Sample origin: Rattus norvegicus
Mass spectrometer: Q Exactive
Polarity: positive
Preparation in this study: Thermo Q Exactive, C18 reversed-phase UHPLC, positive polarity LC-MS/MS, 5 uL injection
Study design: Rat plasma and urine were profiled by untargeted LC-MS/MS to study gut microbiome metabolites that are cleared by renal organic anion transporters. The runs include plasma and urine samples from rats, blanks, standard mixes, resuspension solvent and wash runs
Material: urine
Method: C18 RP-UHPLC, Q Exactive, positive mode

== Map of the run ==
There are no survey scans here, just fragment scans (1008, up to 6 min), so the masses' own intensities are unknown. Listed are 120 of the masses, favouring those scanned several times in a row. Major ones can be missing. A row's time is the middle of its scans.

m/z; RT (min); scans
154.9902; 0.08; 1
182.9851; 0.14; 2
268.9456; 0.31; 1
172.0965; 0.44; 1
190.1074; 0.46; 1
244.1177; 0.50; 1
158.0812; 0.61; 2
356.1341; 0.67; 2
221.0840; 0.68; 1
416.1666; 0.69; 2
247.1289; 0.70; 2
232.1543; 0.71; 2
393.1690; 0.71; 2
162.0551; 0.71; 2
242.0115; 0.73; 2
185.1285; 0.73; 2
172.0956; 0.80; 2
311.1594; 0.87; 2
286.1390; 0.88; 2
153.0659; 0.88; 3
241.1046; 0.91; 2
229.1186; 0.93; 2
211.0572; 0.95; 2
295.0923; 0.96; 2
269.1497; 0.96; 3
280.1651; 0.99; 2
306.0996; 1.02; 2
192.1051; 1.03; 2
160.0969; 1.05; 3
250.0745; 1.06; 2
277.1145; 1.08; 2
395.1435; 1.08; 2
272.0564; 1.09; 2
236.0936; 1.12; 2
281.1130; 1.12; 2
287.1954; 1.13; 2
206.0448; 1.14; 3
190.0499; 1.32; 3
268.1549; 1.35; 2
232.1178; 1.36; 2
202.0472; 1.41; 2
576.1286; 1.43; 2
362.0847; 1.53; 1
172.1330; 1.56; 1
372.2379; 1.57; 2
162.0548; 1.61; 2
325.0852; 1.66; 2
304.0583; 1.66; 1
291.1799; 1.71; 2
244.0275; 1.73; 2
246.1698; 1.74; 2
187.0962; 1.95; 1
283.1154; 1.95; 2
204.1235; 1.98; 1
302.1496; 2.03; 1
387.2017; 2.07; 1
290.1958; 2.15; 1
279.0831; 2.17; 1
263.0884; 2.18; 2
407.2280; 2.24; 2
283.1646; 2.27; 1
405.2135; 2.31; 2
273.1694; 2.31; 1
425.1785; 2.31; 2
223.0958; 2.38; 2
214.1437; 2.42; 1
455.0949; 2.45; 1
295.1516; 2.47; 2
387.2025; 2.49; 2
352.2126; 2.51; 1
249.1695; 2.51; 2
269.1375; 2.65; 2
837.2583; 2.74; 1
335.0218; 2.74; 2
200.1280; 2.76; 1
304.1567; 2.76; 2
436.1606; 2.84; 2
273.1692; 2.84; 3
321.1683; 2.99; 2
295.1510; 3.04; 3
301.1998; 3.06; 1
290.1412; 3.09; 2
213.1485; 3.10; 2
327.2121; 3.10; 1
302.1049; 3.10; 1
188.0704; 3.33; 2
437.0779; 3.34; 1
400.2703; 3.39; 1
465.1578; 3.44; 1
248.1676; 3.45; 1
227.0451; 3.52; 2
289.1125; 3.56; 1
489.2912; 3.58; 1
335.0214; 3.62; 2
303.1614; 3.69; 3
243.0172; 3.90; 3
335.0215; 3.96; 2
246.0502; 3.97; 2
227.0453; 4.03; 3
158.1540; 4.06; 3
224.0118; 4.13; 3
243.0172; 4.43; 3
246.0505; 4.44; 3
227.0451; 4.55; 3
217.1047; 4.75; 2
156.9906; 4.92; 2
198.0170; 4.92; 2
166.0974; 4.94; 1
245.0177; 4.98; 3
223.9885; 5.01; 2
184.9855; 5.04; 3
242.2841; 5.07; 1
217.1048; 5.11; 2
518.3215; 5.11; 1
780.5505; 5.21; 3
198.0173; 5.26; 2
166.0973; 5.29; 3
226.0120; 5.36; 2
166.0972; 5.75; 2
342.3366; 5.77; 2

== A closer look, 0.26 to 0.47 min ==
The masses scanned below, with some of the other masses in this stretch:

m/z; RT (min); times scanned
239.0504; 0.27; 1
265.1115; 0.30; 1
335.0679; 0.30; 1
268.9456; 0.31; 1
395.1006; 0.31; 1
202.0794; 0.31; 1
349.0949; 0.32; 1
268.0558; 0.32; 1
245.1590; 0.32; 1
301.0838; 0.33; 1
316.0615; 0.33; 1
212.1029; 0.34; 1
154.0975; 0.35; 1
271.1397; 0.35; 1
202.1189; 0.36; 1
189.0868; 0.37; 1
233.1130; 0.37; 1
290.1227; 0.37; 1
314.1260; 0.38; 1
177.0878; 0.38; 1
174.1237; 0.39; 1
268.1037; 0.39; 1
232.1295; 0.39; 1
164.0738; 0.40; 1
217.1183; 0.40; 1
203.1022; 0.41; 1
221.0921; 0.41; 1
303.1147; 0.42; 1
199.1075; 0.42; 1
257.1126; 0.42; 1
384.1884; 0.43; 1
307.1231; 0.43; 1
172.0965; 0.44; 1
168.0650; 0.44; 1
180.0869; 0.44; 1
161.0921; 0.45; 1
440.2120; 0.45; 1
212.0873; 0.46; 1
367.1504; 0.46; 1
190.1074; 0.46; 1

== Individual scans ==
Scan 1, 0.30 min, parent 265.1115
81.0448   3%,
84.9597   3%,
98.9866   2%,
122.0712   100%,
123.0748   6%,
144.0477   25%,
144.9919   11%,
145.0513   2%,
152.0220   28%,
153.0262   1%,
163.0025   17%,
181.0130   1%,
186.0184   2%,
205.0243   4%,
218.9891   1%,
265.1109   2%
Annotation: Composition C12H17N4OS+; not identified further. This scan alone may not settle the call.
Annotated peaks: 265.1109 C12H17N4OS+ (precursor); 144.0477 C6H10NOS+; 122.0712 C6H8N3+

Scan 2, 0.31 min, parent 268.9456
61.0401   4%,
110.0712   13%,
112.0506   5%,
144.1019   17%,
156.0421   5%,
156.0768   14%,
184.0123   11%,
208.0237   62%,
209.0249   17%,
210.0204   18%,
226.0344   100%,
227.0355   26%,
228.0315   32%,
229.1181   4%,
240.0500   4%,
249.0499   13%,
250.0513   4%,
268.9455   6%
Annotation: No formula scored well. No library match.

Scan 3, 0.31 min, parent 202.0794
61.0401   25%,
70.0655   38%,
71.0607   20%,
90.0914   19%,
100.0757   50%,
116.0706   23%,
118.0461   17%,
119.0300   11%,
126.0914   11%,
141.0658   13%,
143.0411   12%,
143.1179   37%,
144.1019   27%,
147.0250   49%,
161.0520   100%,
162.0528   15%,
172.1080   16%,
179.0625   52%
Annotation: By mass alone: 71.0607 C3H7N2+. No formula scored well. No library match.

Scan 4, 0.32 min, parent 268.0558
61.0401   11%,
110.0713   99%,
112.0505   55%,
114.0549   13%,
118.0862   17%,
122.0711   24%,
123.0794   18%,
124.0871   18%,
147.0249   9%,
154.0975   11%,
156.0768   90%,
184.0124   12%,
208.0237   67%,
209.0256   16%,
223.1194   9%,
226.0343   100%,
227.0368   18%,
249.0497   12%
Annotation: By mass alone: 156.0768 C6H10N3O2+, 122.0711 C6H8N3+, 114.0549 C5H8NO2+, 112.0505 C4H6N3O+, 110.0713 C5H8N3+. Tentative formulas, best first: C10H10N3O6+ 0.19. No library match.

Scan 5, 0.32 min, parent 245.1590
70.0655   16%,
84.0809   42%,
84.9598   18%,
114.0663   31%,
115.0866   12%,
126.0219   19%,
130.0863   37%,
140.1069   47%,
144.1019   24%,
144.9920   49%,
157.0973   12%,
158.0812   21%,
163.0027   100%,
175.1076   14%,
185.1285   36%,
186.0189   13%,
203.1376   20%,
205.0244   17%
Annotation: By mass alone: 158.0812 C7H12NO3+, 144.1019 C7H14NO2+, 140.1069 C8H14NO+, 130.0863 C6H12NO2+, 115.0866 C5H11N2O+, 114.0663 C4H8N3O+. No formula scored well. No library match.

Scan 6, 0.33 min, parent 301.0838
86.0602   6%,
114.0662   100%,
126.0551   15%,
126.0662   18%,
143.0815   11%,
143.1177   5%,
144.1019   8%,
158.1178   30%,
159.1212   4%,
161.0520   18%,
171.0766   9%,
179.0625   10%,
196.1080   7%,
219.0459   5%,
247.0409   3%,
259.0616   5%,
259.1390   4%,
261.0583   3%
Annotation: By mass alone: 171.0766 C7H11N2O3+, 158.1178 C8H16NO2+, 144.1019 C7H14NO2+, 143.1177 C7H15N2O+, 143.0815 C6H11N2O2+, 126.0551 C6H8NO2+, 86.0602 C4H8NO+. No formula scored well. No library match.

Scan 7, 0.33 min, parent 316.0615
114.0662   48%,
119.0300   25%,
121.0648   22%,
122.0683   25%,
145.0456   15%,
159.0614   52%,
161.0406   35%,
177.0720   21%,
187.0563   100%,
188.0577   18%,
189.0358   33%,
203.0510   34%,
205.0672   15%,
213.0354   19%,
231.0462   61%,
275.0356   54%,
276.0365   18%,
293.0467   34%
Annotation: By mass alone: 121.0648 C8H9O+, 114.0662 C4H8N3O+. No formula scored well. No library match.

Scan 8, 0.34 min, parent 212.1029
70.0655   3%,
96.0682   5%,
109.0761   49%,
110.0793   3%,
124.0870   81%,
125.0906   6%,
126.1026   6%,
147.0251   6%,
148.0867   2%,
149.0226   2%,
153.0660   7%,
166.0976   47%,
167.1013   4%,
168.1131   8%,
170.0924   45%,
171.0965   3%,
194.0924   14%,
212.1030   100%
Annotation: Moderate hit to N-Acetyl-3-methylhistidine, CC(=O)NC(Cc1cncn1C)C(=O)O; C9H13N3O3 as [M+H]+. The formula is firmer than the structure.
Annotated peaks: 212.1030 C9H14N3O3+ (precursor); 194.0924 C9H12N3O2+ loss of H2O; 170.0924 C7H12N3O2+ loss of C2H2O; 168.1131 C8H14N3O+ loss of CO2; 166.0976 C8H12N3O+ loss of CH2O2; 153.0660 C7H9N2O2+ loss of C2H5NO; 148.0867 C8H10N3+ loss of CH2O2 + H2O; 126.1026 C6H12N3+ loss of C3H2O3; 124.0870 C6H10N3+ loss of C3H4O3; 109.0761 C6H9N2+

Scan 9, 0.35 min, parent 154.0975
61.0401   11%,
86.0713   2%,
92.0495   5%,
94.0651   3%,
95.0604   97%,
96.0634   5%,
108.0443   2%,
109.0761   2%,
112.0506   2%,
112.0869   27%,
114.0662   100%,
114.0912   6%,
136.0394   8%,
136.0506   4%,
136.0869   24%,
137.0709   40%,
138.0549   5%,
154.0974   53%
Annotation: [M+H]+ of C7H11N3O; best candidate, uncertain: N-Acetylhistamine, CC(=O)NCCc1c[nH]cn1.
Ranked candidates for C7H11N3O [M+H]+: N-Acetylhistamine, CC(=O)NCCc1c[nH]cn1 (0.53); not listed (0.47)
Annotated peaks: 154.0974 C7H12N3O+ (precursor); 137.0709 C7H9N2O+ loss of NH3; 136.0869 C7H10N3+ loss of H2O; 114.0662 C4H8N3O+ loss of C3H4; 112.0869 C5H10N3+ loss of C2H2O; 95.0604 C5H7N2+ loss of C2H5NO; 92.0495 C6H6N+ loss of CH6N2O

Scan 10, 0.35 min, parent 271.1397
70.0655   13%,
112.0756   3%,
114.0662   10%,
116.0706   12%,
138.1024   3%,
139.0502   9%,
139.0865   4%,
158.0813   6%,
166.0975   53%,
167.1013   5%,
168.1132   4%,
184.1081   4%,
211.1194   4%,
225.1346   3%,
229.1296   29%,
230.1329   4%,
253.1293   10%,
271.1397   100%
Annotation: Likely formula C11H18N4O4 ([M+H]+, ion C11H19N4O4+).
Ranked candidates for C11H18N4O4 [M+H]+: CC(=O)NC(CCCN=C1NC(=O)C(C)N1)C(=O)O (in silico) (0.20); not listed (0.80)
Annotated peaks: 271.1397 C11H19N4O4+ (precursor); 253.1293 C11H17N4O3+ loss of H2O; 229.1296 C9H17N4O3+ loss of C2H2O; 225.1346 C10H17N4O2+ loss of CH2O2; 211.1194 C9H15N4O2+ loss of C2H4O2; 184.1081 C8H14N3O2+ loss of C3H5NO2; 168.1132 C8H14N3O+; 166.0975 C8H12N3O+; 158.0813 C7H12NO3+; 139.0865 C7H11N2O+; 139.0502 C6H7N2O2+; 138.1024 C7H12N3+; 116.0706 C5H10NO2+; 114.0662 C4H8N3O+; 112.0756 C6H10NO+; 70.0655 C4H8N+

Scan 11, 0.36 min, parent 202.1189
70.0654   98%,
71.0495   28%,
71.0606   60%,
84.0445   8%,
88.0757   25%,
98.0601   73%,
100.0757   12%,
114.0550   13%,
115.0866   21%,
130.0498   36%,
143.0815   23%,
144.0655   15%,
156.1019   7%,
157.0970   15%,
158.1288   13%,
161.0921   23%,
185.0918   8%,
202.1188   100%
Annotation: Likely formula C8H15N3O3 ([M+H]+, ion C8H16N3O3+).
Annotated peaks: 202.1188 C8H16N3O3+ (precursor); 185.0918 C8H13N2O3+ loss of NH3; 161.0921 C6H13N2O3+ loss of C2H3N; 158.1288 C7H16N3O+ loss of CO2; 157.0970 C7H13N2O2+ loss of CH3NO; 144.0655 C6H10NO3+ loss of C2H6N2; 143.0815 C6H11N2O2+ loss of C2H5NO; 130.0498 C5H8NO3+ loss of C3H8N2; 115.0866 C5H11N2O+ loss of C3H5NO2; 114.0550 C5H8NO2+ loss of C3H8N2O; 100.0757 C5H10NO+; 98.0601 C5H8NO+; 88.0757 C4H10NO+; 84.0445 C4H6NO+; 71.0606 C3H7N2+; 71.0495 C4H7O+; 70.0654 C4H8N+

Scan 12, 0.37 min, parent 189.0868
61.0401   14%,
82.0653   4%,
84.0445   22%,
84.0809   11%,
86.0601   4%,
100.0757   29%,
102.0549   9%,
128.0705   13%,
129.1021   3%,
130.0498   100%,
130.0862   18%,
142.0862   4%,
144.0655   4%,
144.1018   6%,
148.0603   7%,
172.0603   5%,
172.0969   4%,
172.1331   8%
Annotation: Likely formula C7H12N2O4 ([M+H]+, ion C7H13N2O4+).
Annotated peaks: 172.0603 C7H10NO4+ loss of NH3; 148.0603 C5H10NO4+ loss of C2H3N; 130.0862 C6H12NO2+ loss of CHNO2; 130.0498 C5H8NO3+ loss of C2H5NO; 128.0705 C6H10NO2+ loss of CH3NO2; 102.0549 C4H8NO2+ loss of C3H5NO2; 100.0757 C5H10NO+ loss of C2H3NO3; 86.0601 C4H8NO+; 84.0809 C5H10N+; 84.0445 C4H6NO+; 82.0653 C5H8N+

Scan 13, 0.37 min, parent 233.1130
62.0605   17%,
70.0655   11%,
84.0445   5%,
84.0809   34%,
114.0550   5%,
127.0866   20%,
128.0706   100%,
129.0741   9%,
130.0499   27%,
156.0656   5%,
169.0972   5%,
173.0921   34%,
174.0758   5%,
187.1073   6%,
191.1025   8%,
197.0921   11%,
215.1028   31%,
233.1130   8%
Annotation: Likely formula C9H16N2O5 ([M+H]+, ion C9H17N2O5+). Class: Carboxylic acids and derivatives.
Ranked candidates for C9H16N2O5 [M+H]+: 2-acetamido-5-(2-hydroxyethylamino)-5-oxopentanoic acid, CC(=O)NC(CCC(=O)NCCO)C(=O)O (in silico) (0.19); not listed (0.81)
Annotated peaks: 233.1130 C9H17N2O5+ (precursor); 215.1028 C9H15N2O4+ loss of H2O; 197.0921 C9H13N2O3+ loss of 2 H2O; 191.1025 C7H15N2O4+ loss of C2H2O; 187.1073 C8H15N2O3+ loss of CH2O2; 174.0758 C7H12NO4+ loss of C2H5NO; 173.0921 C7H13N2O3+ loss of C2H4O2; 169.0972 C8H13N2O2+ loss of CH2O2 + H2O; 156.0656 C7H10NO3+ loss of C2H7NO2; 130.0499 C5H8NO3+; 128.0706 C6H10NO2+; 127.0866 C6H11N2O+; 114.0550 C5H8NO2+; 84.0809 C5H10N+; 84.0445 C4H6NO+; 70.0655 C4H8N+; 62.0605 C2H8NO+

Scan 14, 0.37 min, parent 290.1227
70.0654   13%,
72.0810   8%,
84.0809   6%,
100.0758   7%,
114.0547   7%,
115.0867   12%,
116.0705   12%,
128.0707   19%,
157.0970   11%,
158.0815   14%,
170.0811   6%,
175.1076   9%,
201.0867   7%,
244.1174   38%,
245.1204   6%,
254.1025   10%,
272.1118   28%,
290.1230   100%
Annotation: Best ion formula, uncertain: C12H20NO7+.
Annotated peaks: 290.1230 C12H20NO7+ (precursor); 272.1118 C12H18NO6+ loss of H2O; 254.1025 C12H16NO5+ loss of 2 H2O; 244.1174 C11H18NO5+ loss of CH2O2; 170.0811 C8H12NO3+; 158.0815 C7H12NO3+; 128.0707 C6H10NO2+; 116.0705 C5H10NO2+; 114.0547 C5H8NO2+; 100.0758 C5H10NO+; 84.0809 C5H10N+; 72.0810 C4H10N+; 70.0654 C4H8N+

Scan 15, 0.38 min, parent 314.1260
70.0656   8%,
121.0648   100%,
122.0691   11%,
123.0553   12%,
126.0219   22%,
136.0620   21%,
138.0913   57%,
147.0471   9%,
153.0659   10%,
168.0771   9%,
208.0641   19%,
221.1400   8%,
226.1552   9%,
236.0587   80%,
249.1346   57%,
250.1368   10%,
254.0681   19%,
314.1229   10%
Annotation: By mass alone: 153.0659 C7H9N2O2+, 138.0913 C8H12NO+, 136.0620 C5H6N5+, 123.0553 C6H7N2O+, 121.0648 C8H9O+, 70.0656 C4H8N+. No formula scored well. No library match.

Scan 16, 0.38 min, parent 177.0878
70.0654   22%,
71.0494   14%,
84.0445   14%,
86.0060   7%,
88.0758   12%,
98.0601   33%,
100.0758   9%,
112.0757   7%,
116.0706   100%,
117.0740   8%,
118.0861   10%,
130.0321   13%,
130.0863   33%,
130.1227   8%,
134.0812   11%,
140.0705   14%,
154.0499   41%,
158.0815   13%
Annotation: Likely formula C6H12N2O4 ([M+H]+, ion C6H13N2O4+).
Annotated peaks: 134.0812 C5H12NO3+ loss of HNCO; 118.0861 C5H12NO2+ loss of CHNO2; 116.0706 C5H10NO2+ loss of CH3NO2; 100.0758 C5H10NO+ loss of CH3NO3; 98.0601 C5H8NO+ loss of CH5NO3; 88.0758 C4H10NO+ loss of C2H3NO3; 84.0445 C4H6NO+ loss of C2H7NO3; 71.0494 C4H7O+; 70.0654 C4H8N+

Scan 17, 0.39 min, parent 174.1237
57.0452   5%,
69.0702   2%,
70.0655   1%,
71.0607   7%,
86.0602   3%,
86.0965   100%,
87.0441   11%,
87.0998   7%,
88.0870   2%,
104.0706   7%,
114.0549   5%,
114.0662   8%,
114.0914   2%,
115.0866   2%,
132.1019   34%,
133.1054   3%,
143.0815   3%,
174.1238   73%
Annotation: Likely formula C7H15N3O2 ([M+H]+, ion C7H16N3O2+).
Ranked candidates for C7H15N3O2 [M+H]+: N-amidino-leucine, CC(C)CC(NC(=N)N)C(=O)O (0.15); N-amidino-isoleucine, CCC(C)C(NC(=N)N)C(=O)O (0.06); CN=C(NC)NCCCC(=O)O (in silico) (0.05); CC(C)C(C(=O)O)N(C)C(=N)N (in silico) (0.04); not listed (0.70)
Annotated peaks: 174.1238 C7H16N3O2+ (precursor); 132.1019 C6H14NO2+ loss of CH2N2; 114.0662 C4H8N3O+ loss of C3H8O; 114.0549 C5H8NO2+ loss of C2H8N2; 104.0706 C4H10NO2+ loss of C3H6N2; 87.0441 C4H7O2+ loss of C3H9N3; 86.0965 C5H12N+ loss of C2H4N2O2; 71.0607 C3H7N2+; 57.0452 C2H5N2+

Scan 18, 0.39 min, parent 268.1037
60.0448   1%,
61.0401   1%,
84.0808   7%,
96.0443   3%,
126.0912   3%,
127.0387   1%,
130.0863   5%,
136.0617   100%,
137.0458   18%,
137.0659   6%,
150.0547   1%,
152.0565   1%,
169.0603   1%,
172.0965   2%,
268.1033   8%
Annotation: Likely Adenosine, Nc1ncnc2c1ncn2C1OC(CO)C(O)C1O (C10H13N5O4, [M+H]+).
Ranked candidates for C10H13N5O4 [M+H]+: Adenosine, Nc1ncnc2c1ncn2C1OC(CO)C(O)C1O (0.70); not listed (0.30)
Annotated peaks: 268.1033 C10H14N5O4+ (precursor); 137.0458 C5H5N4O+; 136.0617 C5H6N5+ protonated adenine; 130.0863 C6H12NO2+; 84.0808 C5H10N+

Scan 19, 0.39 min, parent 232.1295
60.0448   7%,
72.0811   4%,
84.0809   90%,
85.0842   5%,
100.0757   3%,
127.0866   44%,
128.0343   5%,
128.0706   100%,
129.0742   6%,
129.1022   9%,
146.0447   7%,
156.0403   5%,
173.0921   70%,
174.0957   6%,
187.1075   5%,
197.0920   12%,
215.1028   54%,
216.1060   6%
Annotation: [M+H]+ of C9H17N3O4; best candidate, uncertain: N-acetylhomocitrulline, CC(=O)NC(CCCCNC(N)=O)C(=O)O.
Ranked candidates for C9H17N3O4 [M+H]+: N-acetylhomocitrulline, CC(=O)NC(CCCCNC(N)=O)C(=O)O (0.58); 6-acetamido-2-(carbamoylamino)hexanoic acid, CC(=O)NCCCCC(NC(N)=O)C(=O)O (0.04); not listed (0.38)
Annotated peaks: 215.1028 C9H15N2O4+ loss of NH3; 197.0920 C9H13N2O3+ loss of H2O + NH3; 187.1075 C8H15N2O3+ loss of CH3NO; 173.0921 C7H13N2O3+ loss of C2H5NO; 146.0447 C5H8NO4+ loss of C4H10N2; 129.1022 C6H13N2O+; 128.0706 C6H10NO2+; 128.0343 C5H6NO3+; 127.0866 C6H11N2O+; 84.0809 C5H10N+; 60.0448 C2H6NO+

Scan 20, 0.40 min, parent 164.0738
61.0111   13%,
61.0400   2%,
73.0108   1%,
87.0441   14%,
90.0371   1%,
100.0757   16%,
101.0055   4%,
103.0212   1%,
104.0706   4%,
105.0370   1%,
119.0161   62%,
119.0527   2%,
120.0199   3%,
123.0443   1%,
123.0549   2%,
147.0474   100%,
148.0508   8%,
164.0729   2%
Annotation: Composition C6H14NO2S+; not identified further. Class: Carboxylic acids and derivatives.
Annotated peaks: 164.0729 C6H14NO2S+ (precursor); 147.0474 C6H11O2S+ loss of NH3; 119.0161 C4H7O2S+ loss of C2H7N; 104.0706 C4H10NO2+ loss of C2H4S; 100.0757 C5H10NO+ loss of CH4OS; 87.0441 C4H7O2+ loss of C2H7NS; 61.0111 C2H5S+

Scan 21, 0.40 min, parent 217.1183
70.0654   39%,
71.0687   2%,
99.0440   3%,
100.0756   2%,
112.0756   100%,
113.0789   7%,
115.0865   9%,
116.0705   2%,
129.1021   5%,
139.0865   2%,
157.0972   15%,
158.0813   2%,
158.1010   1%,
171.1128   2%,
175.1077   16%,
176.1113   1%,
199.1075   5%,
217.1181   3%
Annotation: [M+H]+, C9H16N2O4, CC(=O)NCCCC(NC(C)=O)C(=O)O, 2,5-Bis(acetylamino)pentanoic acid [level 2].
Annotated peaks: 217.1181 C9H17N2O4+ (precursor); 199.1075 C9H15N2O3+ loss of H2O; 175.1077 C7H15N2O3+ loss of C2H2O; 171.1128 C8H15N2O2+ loss of CH2O2; 158.0813 C7H12NO3+ loss of C2H5NO; 157.0972 C7H13N2O2+ loss of C2H4O2; 139.0865 C7H11N2O+ loss of C2H6O3; 129.1021 C6H13N2O+ loss of C3H4O3; 116.0705 C5H10NO2+; 115.0865 C5H11N2O+; 112.0756 C6H10NO+; 70.0654 C4H8N+

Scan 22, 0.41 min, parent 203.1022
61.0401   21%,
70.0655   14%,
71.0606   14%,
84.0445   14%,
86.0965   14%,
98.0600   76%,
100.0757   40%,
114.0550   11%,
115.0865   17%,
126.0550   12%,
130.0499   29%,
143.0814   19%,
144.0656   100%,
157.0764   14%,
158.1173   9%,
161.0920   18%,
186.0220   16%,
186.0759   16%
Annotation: Likely formula C8H14N2O4 ([M+H]+, ion C8H15N2O4+).
Annotated peaks: 186.0759 C8H12NO4+ loss of NH3; 161.0920 C6H13N2O3+ loss of C2H2O; 144.0656 C6H10NO3+ loss of C2H5NO; 143.0814 C6H11N2O2+ loss of C2H4O2; 130.0499 C5H8NO3+ loss of C3H7NO; 126.0550 C6H8NO2+ loss of C2H7NO2; 115.0865 C5H11N2O+ loss of C3H4O3; 114.0550 C5H8NO2+ loss of C3H7NO2; 100.0757 C5H10NO+; 98.0600 C5H8NO+; 86.0965 C5H12N+; 84.0445 C4H6NO+; 71.0606 C3H7N2+; 70.0655 C4H8N+

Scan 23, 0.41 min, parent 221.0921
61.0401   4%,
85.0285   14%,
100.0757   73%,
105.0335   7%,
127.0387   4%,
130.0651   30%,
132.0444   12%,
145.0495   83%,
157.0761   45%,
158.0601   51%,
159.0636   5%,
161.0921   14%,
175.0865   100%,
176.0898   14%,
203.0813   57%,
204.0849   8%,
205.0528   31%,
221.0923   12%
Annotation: Likely formula C11H12N2O3 ([M+H]+, ion C11H13N2O3+).
Ranked candidates for C11H12N2O3 [M+H]+: Oxindolylalanine, NC(CC1C(=O)Nc2ccccc21)C(=O)O (0.22); O=CC1CC2(O)c3ccccc3NC2(O)N1 (0.05); not listed (0.73)
Annotated peaks: 221.0923 C11H13N2O3+ (precursor); 203.0813 C11H11N2O2+ loss of H2O; 175.0865 C10H11N2O+ loss of CH2O2; 158.0601 C10H8NO+ loss of CH5NO2; 157.0761 C10H9N2+ loss of CH2O2 + H2O; 132.0444 C8H6NO+ loss of C3H7NO2; 130.0651 C9H8N+ loss of C2H5NO3; 127.0387 C6H7O3+ loss of C5H6N2; 105.0335 C7H5O+; 100.0757 C5H10NO+; 85.0285 C4H5O2+

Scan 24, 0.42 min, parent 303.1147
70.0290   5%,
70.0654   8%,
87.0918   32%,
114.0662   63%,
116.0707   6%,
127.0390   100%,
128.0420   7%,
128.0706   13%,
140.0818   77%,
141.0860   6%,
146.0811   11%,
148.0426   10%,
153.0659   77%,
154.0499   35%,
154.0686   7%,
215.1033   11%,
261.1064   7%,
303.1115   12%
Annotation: By mass alone: 153.0659 C7H9N2O2+, 146.0811 C6H12NO3+, 128.0706 C6H10NO2+, 116.0707 C5H10NO2+, 87.0918 C4H11N2+, 70.0654 C4H8N+, 70.0290 C3H4NO+. No formula scored well. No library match.

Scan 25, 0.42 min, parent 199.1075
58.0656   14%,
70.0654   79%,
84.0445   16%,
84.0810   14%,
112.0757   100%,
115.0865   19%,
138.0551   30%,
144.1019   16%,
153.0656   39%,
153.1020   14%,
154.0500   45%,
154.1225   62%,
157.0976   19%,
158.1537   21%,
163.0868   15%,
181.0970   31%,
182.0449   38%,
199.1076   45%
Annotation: Likely formula C9H14N2O3 ([M+H]+, ion C9H15N2O3+).
Ranked candidates: 2,5-Bis(acetylamino)pentanoic acid, CC(=O)NCCCC(NC(C)=O)C(=O)O as [M+H-H2O]+ (0.16); 3-oxo-N-(2-oxopiperidin-3-yl)butanamide, CC(=O)CC(=O)NC1CCCNC1=O as [M+H]+ (0.09); not listed (0.75)
Annotated peaks: 199.1076 C9H15N2O3+ (precursor); 181.0970 C9H13N2O2+ loss of H2O; 163.0868 C9H11N2O+ loss of 2 H2O; 157.0976 C7H13N2O2+ loss of C2H2O; 154.0500 C7H8NO3+ loss of C2H7N; 153.1020 C8H13N2O+ loss of CH2O2; 153.0656 C7H9N2O2+ loss of C2H6O; 144.1019 C7H14NO2+ loss of C2HNO; 138.0551 C7H8NO2+ loss of C2H7NO; 115.0865 C5H11N2O+ loss of C4H4O2; 112.0757 C6H10NO+ loss of C3H5NO2; 84.0810 C5H10N+; 84.0445 C4H6NO+; 70.0654 C4H8N+; 58.0656 C3H8N+

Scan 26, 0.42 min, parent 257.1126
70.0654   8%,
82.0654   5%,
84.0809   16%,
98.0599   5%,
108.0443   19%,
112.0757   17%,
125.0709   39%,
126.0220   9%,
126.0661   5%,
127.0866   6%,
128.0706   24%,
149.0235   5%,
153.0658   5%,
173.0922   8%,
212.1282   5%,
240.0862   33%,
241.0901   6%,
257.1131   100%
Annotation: Likely formula C11H16N2O5 ([M+H]+, ion C11H17N2O5+).
Ranked candidates for C11H16N2O5 [M+H]+: 1-(beta-Ribofuranosyl)-1,4-dihydronicotinamide, NC(=O)C1=CN(C2OC(CO)C(O)C2O)C=CC1 (0.38); O=C(NC1OC(CO)C(O)C1O)C1C=NC=CC1 (0.03); not listed (0.59)
Annotated peaks: 257.1131 C11H17N2O5+ (precursor); 240.0862 C11H14NO5+ loss of NH3; 173.0922 C7H13N2O3+ loss of C4H4O2; 153.0658 C7H9N2O2+; 149.0235 C8H5O3+; 128.0706 C6H10NO2+; 127.0866 C6H11N2O+; 125.0709 C6H9N2O+; 112.0757 C6H10NO+; 108.0443 C6H6NO+; 98.0599 C5H8NO+; 84.0809 C5H10N+; 82.0654 C5H8N+; 70.0654 C4H8N+

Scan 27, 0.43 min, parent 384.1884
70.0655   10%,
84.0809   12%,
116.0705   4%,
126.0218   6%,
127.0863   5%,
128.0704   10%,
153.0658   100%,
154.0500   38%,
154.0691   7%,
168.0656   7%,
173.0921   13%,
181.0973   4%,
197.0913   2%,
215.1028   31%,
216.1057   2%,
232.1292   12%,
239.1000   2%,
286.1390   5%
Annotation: By mass alone: 173.0921 C7H13N2O3+, 168.0656 C8H10NO3+, 154.0500 C7H8NO3+, 153.0658 C7H9N2O2+, 128.0704 C6H10NO2+, 84.0809 C5H10N+, 70.0655 C4H8N+. No formula scored well. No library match.

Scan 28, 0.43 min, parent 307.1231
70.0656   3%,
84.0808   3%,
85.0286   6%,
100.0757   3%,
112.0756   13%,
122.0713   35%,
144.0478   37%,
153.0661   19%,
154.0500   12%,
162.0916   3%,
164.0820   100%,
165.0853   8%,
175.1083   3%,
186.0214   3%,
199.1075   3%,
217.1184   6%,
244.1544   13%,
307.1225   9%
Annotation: Likely formula C14H19N4O2S ([M]+, ion C14H19N4O2S+).
Ranked candidates for C14H19N4O2S [M]+: CC(=O)OCCc1sc[n+](Cc2cnc(C)nc2N)c1C (0.09); CC(=O)Nc1nc(C)ncc1C[n+]1csc(CCO)c1C (in silico) (0.07); CC(=O)Nc1ccc(C[n+]2csc(CCO)c2C)c(N)n1 (0.04); not listed (0.80)
Annotated peaks: 307.1225 C14H19N4O2S+ (precursor); 164.0820 C8H10N3O+; 153.0661 C7H9N2O2+; 144.0478 C6H10NOS+; 122.0713 C6H8N3+; 112.0756 C6H10NO+; 85.0286 C4H5O2+

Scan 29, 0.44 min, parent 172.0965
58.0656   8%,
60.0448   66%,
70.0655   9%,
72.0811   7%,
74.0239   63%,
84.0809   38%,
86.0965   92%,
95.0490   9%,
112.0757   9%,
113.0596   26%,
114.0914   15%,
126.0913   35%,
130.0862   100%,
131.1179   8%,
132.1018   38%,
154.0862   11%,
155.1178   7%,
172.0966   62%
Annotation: Composition C8H14NO3+; not identified further.
Annotated peaks: 172.0966 C8H14NO3+ (precursor); 154.0862 C8H12NO2+ loss of H2O; 130.0862 C6H12NO2+ loss of C2H2O; 126.0913 C7H12NO+ loss of CH2O2; 114.0914 C6H12NO+ loss of C2H2O2; 113.0596 C6H9O2+ loss of C2H5NO; 112.0757 C6H10NO+ loss of C2H4O2; 95.0490 C6H7O+ loss of C2H7NO2; 86.0965 C5H12N+ loss of C3H2O3; 84.0809 C5H10N+ loss of C3H4O3; 74.0239 C2H4NO2+ loss of C6H10O; 72.0811 C4H10N+; 70.0655 C4H8N+; 60.0448 C2H6NO+; 58.0656 C3H8N+

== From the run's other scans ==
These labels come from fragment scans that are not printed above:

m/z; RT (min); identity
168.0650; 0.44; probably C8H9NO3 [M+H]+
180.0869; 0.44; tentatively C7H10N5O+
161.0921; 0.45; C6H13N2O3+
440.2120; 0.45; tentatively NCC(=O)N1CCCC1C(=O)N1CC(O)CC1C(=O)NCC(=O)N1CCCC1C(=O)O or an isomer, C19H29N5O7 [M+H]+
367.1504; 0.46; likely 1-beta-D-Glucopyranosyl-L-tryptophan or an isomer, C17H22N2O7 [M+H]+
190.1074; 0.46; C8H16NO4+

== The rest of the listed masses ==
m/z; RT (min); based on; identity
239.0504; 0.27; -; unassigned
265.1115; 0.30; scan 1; probably C12H17N4OS+
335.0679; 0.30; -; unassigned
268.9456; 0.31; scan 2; unassigned
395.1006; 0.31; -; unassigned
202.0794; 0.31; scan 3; unassigned
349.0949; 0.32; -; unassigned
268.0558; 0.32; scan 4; unassigned
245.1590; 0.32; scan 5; unassigned
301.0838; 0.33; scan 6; unassigned
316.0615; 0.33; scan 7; unassigned
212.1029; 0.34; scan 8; tentatively N-Acetyl-3-methylhistidine or an isomer, C9H13N3O3 [M+H]+
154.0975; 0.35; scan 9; tentatively N-Acetylhistamine, C7H11N3O [M+H]+
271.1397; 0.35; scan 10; probably C11H18N4O4 [M+H]+
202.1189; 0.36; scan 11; probably C8H15N3O3 [M+H]+
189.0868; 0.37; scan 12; probably C7H12N2O4 [M+H]+
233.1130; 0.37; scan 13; probably C9H16N2O5 [M+H]+
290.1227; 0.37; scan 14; tentatively C12H20NO7+
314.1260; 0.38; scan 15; unassigned
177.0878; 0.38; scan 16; probably C6H12N2O4 [M+H]+
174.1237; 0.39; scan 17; probably C7H15N3O2 [M+H]+
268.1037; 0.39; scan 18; likely Adenosine, C10H13N5O4 [M+H]+
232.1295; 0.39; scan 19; tentatively N-acetylhomocitrulline, C9H17N3O4 [M+H]+
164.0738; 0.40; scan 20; C6H14NO2S+
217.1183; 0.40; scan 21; putatively 2,5-Bis(acetylamino)pentanoic acid, C9H16N2O4 [M+H]+
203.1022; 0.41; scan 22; probably C8H14N2O4 [M+H]+
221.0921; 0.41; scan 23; probably C11H12N2O3 [M+H]+
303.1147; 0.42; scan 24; unassigned
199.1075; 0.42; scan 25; probably C9H14N2O3 [M+H]+
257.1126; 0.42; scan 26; probably C11H16N2O5 [M+H]+
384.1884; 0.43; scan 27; unassigned
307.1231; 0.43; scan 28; probably C14H19N4O2S [M]+
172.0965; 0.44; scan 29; C8H14NO3+
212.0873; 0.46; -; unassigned